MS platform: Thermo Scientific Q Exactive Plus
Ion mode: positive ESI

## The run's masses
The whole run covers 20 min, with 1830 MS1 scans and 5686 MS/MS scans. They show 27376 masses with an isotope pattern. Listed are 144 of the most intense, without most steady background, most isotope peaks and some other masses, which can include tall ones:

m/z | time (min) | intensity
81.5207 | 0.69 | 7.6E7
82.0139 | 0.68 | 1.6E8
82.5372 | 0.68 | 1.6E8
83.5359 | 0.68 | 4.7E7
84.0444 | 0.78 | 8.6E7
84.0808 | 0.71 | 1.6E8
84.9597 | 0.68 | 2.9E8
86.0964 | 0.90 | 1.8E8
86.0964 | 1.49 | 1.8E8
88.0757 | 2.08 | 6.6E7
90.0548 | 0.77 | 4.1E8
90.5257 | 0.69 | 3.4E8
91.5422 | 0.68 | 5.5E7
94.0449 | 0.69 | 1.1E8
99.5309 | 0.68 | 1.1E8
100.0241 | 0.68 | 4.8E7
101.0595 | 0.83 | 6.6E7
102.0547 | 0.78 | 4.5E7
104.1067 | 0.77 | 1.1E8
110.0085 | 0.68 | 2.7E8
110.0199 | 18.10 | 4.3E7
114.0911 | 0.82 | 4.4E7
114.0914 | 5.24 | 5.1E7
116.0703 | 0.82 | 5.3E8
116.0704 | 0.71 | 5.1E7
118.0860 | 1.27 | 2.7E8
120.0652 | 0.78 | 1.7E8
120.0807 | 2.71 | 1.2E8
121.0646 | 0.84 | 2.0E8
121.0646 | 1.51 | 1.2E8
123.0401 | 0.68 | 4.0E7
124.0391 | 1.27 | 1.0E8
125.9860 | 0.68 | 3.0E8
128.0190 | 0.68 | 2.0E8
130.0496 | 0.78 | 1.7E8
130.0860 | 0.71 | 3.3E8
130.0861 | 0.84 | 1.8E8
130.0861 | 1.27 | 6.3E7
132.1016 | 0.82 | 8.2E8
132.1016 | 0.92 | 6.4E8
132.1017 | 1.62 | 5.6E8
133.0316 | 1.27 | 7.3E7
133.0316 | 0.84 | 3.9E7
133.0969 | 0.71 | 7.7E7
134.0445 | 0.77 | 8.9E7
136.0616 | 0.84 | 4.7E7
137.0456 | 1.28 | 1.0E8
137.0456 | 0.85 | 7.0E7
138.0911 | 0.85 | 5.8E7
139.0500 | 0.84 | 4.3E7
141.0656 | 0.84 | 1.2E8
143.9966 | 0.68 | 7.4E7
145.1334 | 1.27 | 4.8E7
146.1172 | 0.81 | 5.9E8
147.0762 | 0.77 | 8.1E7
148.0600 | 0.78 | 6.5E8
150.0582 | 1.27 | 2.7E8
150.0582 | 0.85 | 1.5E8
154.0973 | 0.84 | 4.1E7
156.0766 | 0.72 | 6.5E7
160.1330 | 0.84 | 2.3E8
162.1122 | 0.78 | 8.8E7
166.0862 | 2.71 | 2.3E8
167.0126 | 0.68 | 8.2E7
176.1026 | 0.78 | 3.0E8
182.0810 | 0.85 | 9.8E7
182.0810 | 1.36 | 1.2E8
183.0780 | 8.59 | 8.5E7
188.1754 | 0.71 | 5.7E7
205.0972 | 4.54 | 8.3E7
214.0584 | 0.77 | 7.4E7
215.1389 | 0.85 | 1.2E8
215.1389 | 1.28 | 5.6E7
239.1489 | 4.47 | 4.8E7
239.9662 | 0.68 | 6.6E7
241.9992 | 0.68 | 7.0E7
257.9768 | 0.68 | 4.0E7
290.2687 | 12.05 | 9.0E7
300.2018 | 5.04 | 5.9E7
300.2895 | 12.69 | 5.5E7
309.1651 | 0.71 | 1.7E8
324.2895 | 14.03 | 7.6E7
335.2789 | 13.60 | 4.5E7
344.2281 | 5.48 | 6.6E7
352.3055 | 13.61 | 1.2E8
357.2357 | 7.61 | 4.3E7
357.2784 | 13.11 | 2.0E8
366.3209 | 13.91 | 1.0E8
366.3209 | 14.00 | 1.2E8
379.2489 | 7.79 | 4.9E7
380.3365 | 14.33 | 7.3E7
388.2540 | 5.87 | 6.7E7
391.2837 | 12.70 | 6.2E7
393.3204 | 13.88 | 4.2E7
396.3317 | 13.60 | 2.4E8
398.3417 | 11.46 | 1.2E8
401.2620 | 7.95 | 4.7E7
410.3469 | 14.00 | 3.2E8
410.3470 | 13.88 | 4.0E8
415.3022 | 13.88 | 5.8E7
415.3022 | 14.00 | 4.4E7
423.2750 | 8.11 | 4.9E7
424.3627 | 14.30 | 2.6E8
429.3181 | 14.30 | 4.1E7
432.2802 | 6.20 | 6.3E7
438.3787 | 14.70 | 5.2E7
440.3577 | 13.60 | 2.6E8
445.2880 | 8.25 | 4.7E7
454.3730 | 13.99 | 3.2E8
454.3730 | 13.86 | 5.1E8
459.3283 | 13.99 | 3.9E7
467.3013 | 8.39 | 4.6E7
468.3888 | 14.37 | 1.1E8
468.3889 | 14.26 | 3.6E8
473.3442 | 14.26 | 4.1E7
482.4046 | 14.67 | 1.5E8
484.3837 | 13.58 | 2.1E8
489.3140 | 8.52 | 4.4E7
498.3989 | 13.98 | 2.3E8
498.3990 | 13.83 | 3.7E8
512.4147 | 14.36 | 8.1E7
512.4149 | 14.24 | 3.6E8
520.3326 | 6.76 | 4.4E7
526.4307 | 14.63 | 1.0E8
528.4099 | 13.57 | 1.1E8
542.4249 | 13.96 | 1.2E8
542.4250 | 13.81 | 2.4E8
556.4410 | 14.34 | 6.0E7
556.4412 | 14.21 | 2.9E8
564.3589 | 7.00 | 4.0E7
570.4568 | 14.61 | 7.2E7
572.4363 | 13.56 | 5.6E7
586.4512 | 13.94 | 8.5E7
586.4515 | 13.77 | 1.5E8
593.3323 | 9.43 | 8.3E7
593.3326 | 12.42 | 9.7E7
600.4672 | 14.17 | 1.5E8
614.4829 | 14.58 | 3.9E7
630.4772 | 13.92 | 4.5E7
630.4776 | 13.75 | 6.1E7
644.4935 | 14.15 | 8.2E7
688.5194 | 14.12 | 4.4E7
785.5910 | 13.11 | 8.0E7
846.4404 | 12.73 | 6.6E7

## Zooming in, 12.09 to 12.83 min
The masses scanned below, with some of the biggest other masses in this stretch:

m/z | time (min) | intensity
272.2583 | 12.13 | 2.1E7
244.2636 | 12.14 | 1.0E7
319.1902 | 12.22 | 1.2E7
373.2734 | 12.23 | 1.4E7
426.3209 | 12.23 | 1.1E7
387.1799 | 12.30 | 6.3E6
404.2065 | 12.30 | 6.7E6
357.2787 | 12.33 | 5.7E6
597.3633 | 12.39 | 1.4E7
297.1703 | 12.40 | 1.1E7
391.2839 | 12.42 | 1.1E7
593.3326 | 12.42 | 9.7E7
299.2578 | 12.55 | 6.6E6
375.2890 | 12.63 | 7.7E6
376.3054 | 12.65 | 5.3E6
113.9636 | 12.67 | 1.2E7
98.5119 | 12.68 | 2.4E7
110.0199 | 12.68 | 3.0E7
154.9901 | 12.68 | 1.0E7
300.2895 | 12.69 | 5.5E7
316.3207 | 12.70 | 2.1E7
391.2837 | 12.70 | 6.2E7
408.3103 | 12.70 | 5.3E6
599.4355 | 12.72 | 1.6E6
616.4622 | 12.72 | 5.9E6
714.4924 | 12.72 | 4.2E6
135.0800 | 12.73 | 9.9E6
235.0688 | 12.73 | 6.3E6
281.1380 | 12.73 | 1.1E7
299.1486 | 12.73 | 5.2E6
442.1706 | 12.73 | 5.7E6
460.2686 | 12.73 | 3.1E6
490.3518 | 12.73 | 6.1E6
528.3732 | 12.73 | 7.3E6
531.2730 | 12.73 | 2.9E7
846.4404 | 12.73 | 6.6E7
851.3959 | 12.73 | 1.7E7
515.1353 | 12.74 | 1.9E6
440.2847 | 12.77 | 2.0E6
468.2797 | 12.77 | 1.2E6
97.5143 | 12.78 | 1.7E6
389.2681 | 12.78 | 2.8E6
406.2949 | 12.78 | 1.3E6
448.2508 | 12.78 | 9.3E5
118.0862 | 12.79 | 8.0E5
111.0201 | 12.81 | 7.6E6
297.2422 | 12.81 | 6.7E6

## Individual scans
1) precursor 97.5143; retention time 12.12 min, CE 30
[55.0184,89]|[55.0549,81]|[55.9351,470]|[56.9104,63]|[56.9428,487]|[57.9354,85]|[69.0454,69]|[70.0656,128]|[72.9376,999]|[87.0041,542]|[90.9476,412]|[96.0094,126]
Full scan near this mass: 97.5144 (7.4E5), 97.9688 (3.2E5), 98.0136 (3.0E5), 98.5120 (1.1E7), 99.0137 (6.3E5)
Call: Formula: undetermined. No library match. The spectrum may be mixed.

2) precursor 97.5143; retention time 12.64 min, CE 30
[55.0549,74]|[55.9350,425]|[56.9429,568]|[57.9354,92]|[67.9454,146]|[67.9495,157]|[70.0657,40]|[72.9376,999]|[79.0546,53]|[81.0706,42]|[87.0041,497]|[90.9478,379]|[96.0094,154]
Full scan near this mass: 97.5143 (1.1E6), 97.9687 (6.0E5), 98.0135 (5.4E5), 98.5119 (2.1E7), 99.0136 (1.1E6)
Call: Formula: undetermined. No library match. The spectrum may be mixed.

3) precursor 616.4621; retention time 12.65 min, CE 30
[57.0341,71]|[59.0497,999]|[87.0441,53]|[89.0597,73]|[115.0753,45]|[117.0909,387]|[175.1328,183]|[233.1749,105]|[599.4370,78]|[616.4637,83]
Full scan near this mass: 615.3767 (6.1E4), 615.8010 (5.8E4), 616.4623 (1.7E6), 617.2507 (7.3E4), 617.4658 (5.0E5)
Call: Likely PPG (10), CC(O)COC(C)COC(C)COC(C)COC(C)COC(C)COC(C)COC(C)COC(C)COC(C)CO (C30H62O11, [M+NH4]+). Estimated probability 0.80.
Candidates for C30H62O11 [M+NH4]+, with the chance of each:
  PPG (10), CC(O)COC(C)COC(C)COC(C)COC(C)COC(C)COC(C)COC(C)COC(C)COC(C)CO: 80%
  CC(O)COC(C)COC(C)COC(C)COC(C)COCC(C)OCC(C)OCC(C)OCC(C)OCC(C)O: 6%
  something else: 14%
Peaks:
  616.4637 = C30H66NO11+ (precursor)
  599.4370 = C30H63O11+
  233.1749 = C12H25O4+
  175.1328 = C9H19O3+
  117.0909 = C6H13O2+
  115.0753 = C6H11O2+
  89.0597 = C4H9O2+ (*COC(C)CO)
  87.0441 = C4H7O2+
  59.0497 = C3H7O+
  57.0341 = C3H5O+

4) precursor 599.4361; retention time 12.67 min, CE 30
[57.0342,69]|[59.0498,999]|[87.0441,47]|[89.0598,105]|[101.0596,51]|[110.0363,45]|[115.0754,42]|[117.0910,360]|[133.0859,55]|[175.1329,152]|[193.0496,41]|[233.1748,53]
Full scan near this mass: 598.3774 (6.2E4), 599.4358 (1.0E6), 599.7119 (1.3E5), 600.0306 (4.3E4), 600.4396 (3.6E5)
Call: Elutes with scan 3, and the two masses fit one molecule, C30H62O11, as [M+NH4]+ there and [M+H]+ here. Going by this scan only: Tentatively CC(O)COC(C)COC(C)COC(C)COC(C)COCC(C)OCC(C)OCC(C)OCC(C)OCC(C)O or a related isomer (C30H62O11, [M+H]+). Estimated probability 0.52. Likely class: Organooxygen compounds.
Peaks:
  233.1748 = C12H25O4+
  193.0496 = C10H9O4+
  175.1329 = C9H19O3+
  117.0910 = C6H13O2+
  115.0754 = C6H11O2+
  101.0596 = C5H9O2+
  89.0598 = C4H9O2+
  87.0441 = C4H7O2+
  59.0498 = C3H7O+
  57.0342 = C3H5O+

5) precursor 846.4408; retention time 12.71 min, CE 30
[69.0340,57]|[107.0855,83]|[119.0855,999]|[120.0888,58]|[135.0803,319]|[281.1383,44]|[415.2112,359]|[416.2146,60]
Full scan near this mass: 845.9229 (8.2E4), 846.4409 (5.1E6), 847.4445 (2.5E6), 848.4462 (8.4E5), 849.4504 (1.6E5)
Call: Small ions: 135.0803 C9H11O+, 119.0855 C9H11+, 107.0855 C8H11+, 69.0340 C4H5O+. Formula: undetermined. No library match.

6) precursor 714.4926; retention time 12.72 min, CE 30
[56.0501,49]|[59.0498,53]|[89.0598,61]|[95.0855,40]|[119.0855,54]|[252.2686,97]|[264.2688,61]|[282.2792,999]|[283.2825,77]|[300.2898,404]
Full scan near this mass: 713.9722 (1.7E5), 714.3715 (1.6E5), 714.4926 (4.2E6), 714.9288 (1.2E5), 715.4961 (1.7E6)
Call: Candidate ion formulas, none certain: C42H68NO8+, score 0.74. Top candidate: [M+H]+ of C42H67NO8. Assuming C42H68NO8+: fragments: 300.2898 C18H38NO2+, 282.2792 C18H36NO+, 264.2688 C18H34N+, 252.2686 C17H34N+, 119.0855 C9H11+, 95.0855 C7H11+, 59.0498 C3H7O+, 56.0501 C3H6N+. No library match.

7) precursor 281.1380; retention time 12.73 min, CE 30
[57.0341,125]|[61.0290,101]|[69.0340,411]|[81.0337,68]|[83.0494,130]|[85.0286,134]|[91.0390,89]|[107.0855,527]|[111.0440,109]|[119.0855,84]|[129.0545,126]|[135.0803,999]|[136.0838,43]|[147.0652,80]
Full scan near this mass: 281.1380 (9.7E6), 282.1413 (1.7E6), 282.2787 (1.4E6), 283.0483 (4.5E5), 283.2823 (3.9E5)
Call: Composition C15H21O5+; not identified further. Estimated probability 1.00.
Candidates for C15H22O6 [M+H-H2O]+, with the chance of each:
  Cc1ccc(C2OC(CO)C(O)C(C(O)CO)O2)cc1C: 27%
  Cc1ccc(C2OCC(O)C(C(O)C(O)CO)O2)cc1C: 9%
  Cc1ccc(C2OCC(O)C(C(O)C(O)CO)O2)c(C)c1: 7%
  something else: 57%
Peaks:
  147.0652 = C6H11O4+
  135.0803 = C9H11O+
  129.0545 = C6H9O3+
  119.0855 = C9H11+
  111.0440 = C6H7O2+
  107.0855 = C8H11+
  91.0390 = C3H7O3+
  85.0286 = C4H5O2+
  83.0494 = C5H7O+
  81.0337 = C5H5O+
  69.0340 = C4H5O+
  61.0290 = C2H5O2+
  57.0341 = C3H5O+

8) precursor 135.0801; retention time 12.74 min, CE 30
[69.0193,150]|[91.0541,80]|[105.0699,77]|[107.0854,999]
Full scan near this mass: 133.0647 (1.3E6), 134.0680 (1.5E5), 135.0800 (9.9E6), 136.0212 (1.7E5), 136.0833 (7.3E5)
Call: Elutes with scan 7, which has this ion among its fragments, so it may be a piece formed before the scan. Without that clue: Likely formula C9H10O ([M+H]+, ion C9H11O+). Estimated probability 0.86.
Candidates for C9H10O [M+H]+, with the chance of each:
  3,4-Dimethylbenzaldehyde, Cc1ccc(C=O)cc1C: 15%
  2,4-Dimethylbenzaldehyde, Cc1ccc(C=O)c(C)c1: 7%
  3,5-Dimethylbenzaldehyde, Cc1cc(C)cc(C=O)c1: 4%
  something else: 74%
Peaks:
  107.0854 = C8H11+
  105.0699 = C8H9+
  91.0541 = C7H7+

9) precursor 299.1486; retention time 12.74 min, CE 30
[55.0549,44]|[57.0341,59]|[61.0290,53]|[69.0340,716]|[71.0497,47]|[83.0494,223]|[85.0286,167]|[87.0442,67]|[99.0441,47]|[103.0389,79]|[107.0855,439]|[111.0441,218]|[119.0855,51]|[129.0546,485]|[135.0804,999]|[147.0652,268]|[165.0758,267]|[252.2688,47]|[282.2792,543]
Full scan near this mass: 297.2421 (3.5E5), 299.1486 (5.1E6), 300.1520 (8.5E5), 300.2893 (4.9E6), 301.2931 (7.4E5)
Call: Composition C15H23O6+; not identified further. This ion alone may not settle the call. Estimated probability 0.97.
Peaks:
  165.0758 = C6H13O5+
  147.0652 = C6H11O4+
  135.0804 = C9H11O+
  129.0546 = C6H9O3+
  119.0855 = C9H11+
  111.0441 = C6H7O2+
  107.0855 = C8H11+
  103.0389 = C4H7O3+
  99.0441 = C5H7O2+
  87.0442 = C4H7O2+
  85.0286 = C4H5O2+
  83.0494 = C5H7O+
  71.0497 = C4H7O+
  69.0340 = C4H5O+
  61.0290 = C2H5O2+
  57.0341 = C3H5O+
  55.0549 = C4H7+

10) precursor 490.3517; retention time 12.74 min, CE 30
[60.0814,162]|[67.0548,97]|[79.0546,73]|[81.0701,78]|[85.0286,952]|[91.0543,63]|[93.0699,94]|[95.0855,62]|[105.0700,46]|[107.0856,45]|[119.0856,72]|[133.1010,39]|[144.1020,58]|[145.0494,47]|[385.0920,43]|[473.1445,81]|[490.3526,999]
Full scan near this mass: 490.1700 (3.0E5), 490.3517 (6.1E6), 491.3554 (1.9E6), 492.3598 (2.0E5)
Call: Tentatively the lipid CAR 22:5;O (C29H47NO5, [M+H]+). Estimated probability 0.51.
Peaks:
  490.3526 = C29H48NO5+ (precursor)
  145.0494 = C6H9O4+
  144.1020 = C7H14NO2+
  119.0856 = C9H11+
  107.0856 = C8H11+
  105.0700 = C8H9+
  95.0855 = C7H11+
  93.0699 = C7H9+
  91.0543 = C7H7+
  85.0286 = C4H5O2+
  81.0701 = C6H9+
  79.0546 = C6H7+
  67.0548 = C5H7+
  60.0814 = C3H10N+

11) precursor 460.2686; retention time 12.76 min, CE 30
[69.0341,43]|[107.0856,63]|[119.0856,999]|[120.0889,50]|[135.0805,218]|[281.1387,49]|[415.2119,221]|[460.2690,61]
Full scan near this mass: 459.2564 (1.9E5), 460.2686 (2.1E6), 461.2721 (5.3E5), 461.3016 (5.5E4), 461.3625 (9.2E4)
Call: Precursor loses C2H7N to 415.2119. Candidate ion formulas, none certain: C26H38NO6+, score 0.83. Assuming C26H38NO6+: peaks explained: 415.2119 C24H31O6+, 281.1387 C15H21O5+, 135.0805 C9H11O+, 119.0856 C9H11+, 107.0856 C8H11+, 69.0341 C4H5O+. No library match.

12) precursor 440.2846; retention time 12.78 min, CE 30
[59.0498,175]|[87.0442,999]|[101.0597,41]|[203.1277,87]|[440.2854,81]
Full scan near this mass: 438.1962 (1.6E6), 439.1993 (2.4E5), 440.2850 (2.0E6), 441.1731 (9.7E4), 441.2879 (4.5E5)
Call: Candidate ion formulas, none certain: C20H42NO9+, score 0.88. Top candidate: [M+NH4]+ of C20H38O9. Assuming C20H42NO9+: fragments: 203.1277 C10H19O4+, 101.0597 C5H9O2+, 87.0442 C4H7O2+, 59.0498 C3H7O+. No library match.

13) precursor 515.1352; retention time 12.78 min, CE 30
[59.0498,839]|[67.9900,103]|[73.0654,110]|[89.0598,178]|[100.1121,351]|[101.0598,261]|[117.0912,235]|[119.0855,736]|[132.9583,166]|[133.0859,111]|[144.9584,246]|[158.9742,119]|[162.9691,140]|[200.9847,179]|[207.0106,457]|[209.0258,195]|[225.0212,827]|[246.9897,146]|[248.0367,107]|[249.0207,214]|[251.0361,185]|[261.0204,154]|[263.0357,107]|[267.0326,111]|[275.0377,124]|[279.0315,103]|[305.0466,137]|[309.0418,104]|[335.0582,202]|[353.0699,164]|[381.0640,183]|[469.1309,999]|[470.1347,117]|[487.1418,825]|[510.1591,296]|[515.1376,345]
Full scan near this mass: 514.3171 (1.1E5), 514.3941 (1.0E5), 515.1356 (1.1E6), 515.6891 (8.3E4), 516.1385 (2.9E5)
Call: Precursor loses CO to 487.1418, CH2O2 to 469.1309. Small ions: 119.0855 C9H11+, 117.0912 C6H13O2+, 101.0598 C5H9O2+, 100.1121 C6H14N+, 89.0598 C4H9O2+, 73.0654 C4H9O+, 59.0498 C3H7O+. Often a marker: 89.0598 (polyethylene glycol unit); isomers are possible. Candidate ion formulas, none certain: C18H31N2O11S2+, score 0.20. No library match.

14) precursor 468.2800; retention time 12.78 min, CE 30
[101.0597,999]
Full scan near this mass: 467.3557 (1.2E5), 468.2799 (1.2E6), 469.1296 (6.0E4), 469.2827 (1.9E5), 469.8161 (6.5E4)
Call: Small ions: 101.0597 C5H9O2+. Candidate ion formulas, none certain: C21H42NO10+, score 0.86. Top candidate: [M+NH4]+ of C21H38O10. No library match.

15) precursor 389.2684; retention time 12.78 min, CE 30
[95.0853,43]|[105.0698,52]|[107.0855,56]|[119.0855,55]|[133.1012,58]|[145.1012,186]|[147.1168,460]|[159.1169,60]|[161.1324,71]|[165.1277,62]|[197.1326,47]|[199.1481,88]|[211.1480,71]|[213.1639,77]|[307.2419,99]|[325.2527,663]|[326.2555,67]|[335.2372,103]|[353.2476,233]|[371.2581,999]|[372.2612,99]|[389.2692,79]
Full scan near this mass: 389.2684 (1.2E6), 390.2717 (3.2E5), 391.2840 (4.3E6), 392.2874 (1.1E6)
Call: Composition C24H37O4+; not identified further. Estimated probability 1.00.
Peaks:
  389.2692 = C24H37O4+ (precursor)
  371.2581 = C24H35O3+
  353.2476 = C24H33O2+
  335.2372 = C24H31O+
  325.2527 = C23H33O+
  307.2419 = C23H31+
  213.1639 = C16H21+
  211.1480 = C16H19+
  199.1481 = C15H19+
  197.1326 = C15H17+
  165.1277 = C11H17O+
  161.1324 = C12H17+
  159.1169 = C12H15+
  147.1168 = C11H15+
  145.1012 = C11H13+
  119.0855 = C9H11+
  107.0855 = C8H11+
  105.0698 = C8H9+
  95.0853 = C7H11+

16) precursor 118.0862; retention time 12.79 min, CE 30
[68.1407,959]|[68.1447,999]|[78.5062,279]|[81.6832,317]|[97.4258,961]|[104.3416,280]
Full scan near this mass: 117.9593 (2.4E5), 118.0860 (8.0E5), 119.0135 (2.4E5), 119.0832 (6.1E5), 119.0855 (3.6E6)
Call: Best ion formula, uncertain: C5H12NO2+. A better scan would help confirm this. Some main peaks are unassigned, so the spectrum may be mixed.

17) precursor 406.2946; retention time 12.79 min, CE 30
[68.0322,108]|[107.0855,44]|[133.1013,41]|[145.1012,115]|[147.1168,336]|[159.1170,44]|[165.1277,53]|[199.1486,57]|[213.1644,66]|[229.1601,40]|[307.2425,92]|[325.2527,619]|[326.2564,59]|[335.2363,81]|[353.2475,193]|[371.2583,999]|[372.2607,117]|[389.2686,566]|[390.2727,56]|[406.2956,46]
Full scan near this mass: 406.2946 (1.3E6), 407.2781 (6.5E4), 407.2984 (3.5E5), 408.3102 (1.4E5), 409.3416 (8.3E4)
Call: Likely formula C24H36O4 ([M+NH4]+, ion C24H40NO4+). Estimated probability 0.97.
Candidates for C24H36O4 [M+NH4]+, with the chance of each:
  3,12-Diketocholanic acid, CC(CCC(=O)O)C1CCC2C3CCC4CC(=O)CCC4(C)C3CC(=O)C12C: 45%
  3,7-Diketocholanic acid, CC(CCC(=O)O)C1CCC2C3C(=O)CC4CC(=O)CCC4(C)C3CCC12C: 7%
  something else: 48%
Peaks:
  406.2956 = C24H40NO4+ (precursor)
  389.2686 = C24H37O4+
  371.2583 = C24H35O3+
  353.2475 = C24H33O2+
  335.2363 = C24H31O+
  325.2527 = C23H33O+
  307.2425 = C23H31+
  213.1644 = C16H21+
  199.1486 = C15H19+
  165.1277 = C11H17O+
  159.1170 = C12H15+
  147.1168 = C11H15+
  145.1012 = C11H13+
  107.0855 = C8H11+

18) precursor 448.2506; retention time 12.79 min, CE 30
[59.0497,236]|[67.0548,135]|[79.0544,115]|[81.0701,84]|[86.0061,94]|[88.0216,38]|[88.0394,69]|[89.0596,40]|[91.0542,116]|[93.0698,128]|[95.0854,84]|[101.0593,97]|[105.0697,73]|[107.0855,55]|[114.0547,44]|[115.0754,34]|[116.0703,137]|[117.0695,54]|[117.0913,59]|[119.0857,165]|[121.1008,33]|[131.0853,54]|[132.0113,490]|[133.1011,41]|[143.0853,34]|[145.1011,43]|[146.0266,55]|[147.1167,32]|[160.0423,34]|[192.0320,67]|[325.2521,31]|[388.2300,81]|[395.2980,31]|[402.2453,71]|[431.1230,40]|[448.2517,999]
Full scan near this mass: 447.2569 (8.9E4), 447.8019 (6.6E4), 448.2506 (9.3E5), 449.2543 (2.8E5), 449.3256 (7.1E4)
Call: Precursor loses CH2O2 to 402.2453, C2H4O2 to 388.2300. Candidate ion formulas, none certain: C25H38NO4S+, score 0.83. Top candidate: [M+H]+ of C25H37NO4S. Assuming C25H38NO4S+: fragments: 402.2453 C24H36NO2S+, 388.2300 C23H34NO2S+, 325.2521 C23H33O+, 192.0320 C6H10NO4S+, 160.0423 C6H10NO2S+, 147.1167 C11H15+, 146.0266 C5H8NO2S+, 145.1011 C11H13+, 143.0853 C11H11+, 132.0113 C4H6NO2S+, 131.0853 C10H11+, 121.1008 C9H13+, 119.0857 C9H11+, 117.0913 C6H13O2+, 117.0695 C9H9+, 116.0703 C5H10NO2+, 115.0754 C6H11O2+, 114.0547 C5H8NO2+, 107.0855 C8H11+, 105.0697 C8H9+, 101.0593 C5H9O2+, 95.0854 C7H11+, 93.0698 C7H9+, 91.0542 C7H7+, 88.0394 C3H6NO2+, 88.0216 C3H6NS+, 86.0061 C3H4NS+, 81.0701 C6H9+, 79.0544 C6H7+, 67.0548 C5H7+, 59.0497 C3H7O+. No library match.

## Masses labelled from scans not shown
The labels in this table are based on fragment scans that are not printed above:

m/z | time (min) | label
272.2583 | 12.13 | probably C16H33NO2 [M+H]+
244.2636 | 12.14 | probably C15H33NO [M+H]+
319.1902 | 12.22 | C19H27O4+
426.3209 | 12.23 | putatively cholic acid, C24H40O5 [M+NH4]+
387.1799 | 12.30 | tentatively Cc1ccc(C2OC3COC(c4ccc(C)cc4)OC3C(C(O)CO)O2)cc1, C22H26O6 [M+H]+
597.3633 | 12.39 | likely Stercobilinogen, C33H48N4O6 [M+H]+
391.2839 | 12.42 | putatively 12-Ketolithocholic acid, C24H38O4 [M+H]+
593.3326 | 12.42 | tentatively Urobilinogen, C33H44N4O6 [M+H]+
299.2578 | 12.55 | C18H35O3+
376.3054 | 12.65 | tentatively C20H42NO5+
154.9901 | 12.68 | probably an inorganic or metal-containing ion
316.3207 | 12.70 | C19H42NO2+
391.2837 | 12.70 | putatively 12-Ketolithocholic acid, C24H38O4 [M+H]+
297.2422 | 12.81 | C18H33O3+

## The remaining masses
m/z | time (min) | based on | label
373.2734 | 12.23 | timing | probably [M+H-2H2O]+ of the molecule that gives 426.3209 (putatively cholic acid)
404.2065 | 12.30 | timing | probably [M+NH4]+ of the molecule that gives 387.1799 (C22H26O6)
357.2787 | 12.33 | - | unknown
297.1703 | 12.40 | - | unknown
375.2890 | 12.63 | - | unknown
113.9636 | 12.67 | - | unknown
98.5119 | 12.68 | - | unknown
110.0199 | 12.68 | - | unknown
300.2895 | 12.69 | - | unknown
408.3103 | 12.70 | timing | probably [M+NH4]+ of the molecule that gives 391.2837 (putatively 12-Ketolithocholic acid)
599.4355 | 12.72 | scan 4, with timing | tentatively CC(O)COC(C)COC(C)COC(C)COC(C)COCC(C)OCC(C)OCC(C)OCC(C)OCC(C)O or an isomer, C30H62O11 [M+H]+, usually a lab contaminant, though it may just be [M+H]+ of the molecule that gives 616.4622 (likely PPG (10)), usually a lab contaminant
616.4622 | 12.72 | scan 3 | likely PPG (10), C30H62O11 [M+NH4]+, usually a lab contaminant
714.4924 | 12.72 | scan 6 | unknown
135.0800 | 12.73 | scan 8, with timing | C9H11O+, probably an in-source fragment of the molecule that gives 299.1486 (C15H23O6+)
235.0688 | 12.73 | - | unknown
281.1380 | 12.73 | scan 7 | C15H21O5+
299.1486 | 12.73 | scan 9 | probably C15H23O6+
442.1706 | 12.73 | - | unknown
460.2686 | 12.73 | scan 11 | unknown
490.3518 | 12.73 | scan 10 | tentatively CAR 22:5;O, C29H47NO5 [M+H]+
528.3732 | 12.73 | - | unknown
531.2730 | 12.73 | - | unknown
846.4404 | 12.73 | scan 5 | unknown
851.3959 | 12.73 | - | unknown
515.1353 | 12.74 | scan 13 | unknown
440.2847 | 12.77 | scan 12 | unknown
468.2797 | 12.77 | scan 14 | unknown
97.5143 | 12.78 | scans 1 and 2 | unknown
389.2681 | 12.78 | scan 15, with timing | probably [M+H]+ of the molecule that gives 406.2949 (C24H36O4)
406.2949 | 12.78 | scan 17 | probably C24H36O4 [M+NH4]+
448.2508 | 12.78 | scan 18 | unknown
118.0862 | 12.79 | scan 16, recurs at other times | tentatively C5H12NO2+ (the spectrum may be mixed) (perhaps background, or a peak's tail)
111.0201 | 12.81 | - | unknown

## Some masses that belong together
- At 12.23 min, 2 masses probably come from one molecule, putatively cholic acid (C24H40O5): 426.3209 [M+NH4]+ and 373.2734 [M+H-2H2O]+.
- At 12.30 min, 2 masses probably come from one molecule, tentatively Cc1ccc(C2OC3COC(c4ccc(C)cc4)OC3C(C(O)CO)O2)cc1 (C22H26O6): 387.1799 [M+H]+ and 404.2065 [M+NH4]+.
- At 12.70 min, 2 masses probably come from one molecule, putatively 12-Ketolithocholic acid (C24H38O4): 391.2837 [M+H]+ and 408.3103 [M+NH4]+.
- At 12.78 min, 2 masses probably come from one molecule, C24H36O4: 406.2949 [M+NH4]+ and 389.2681 [M+H]+.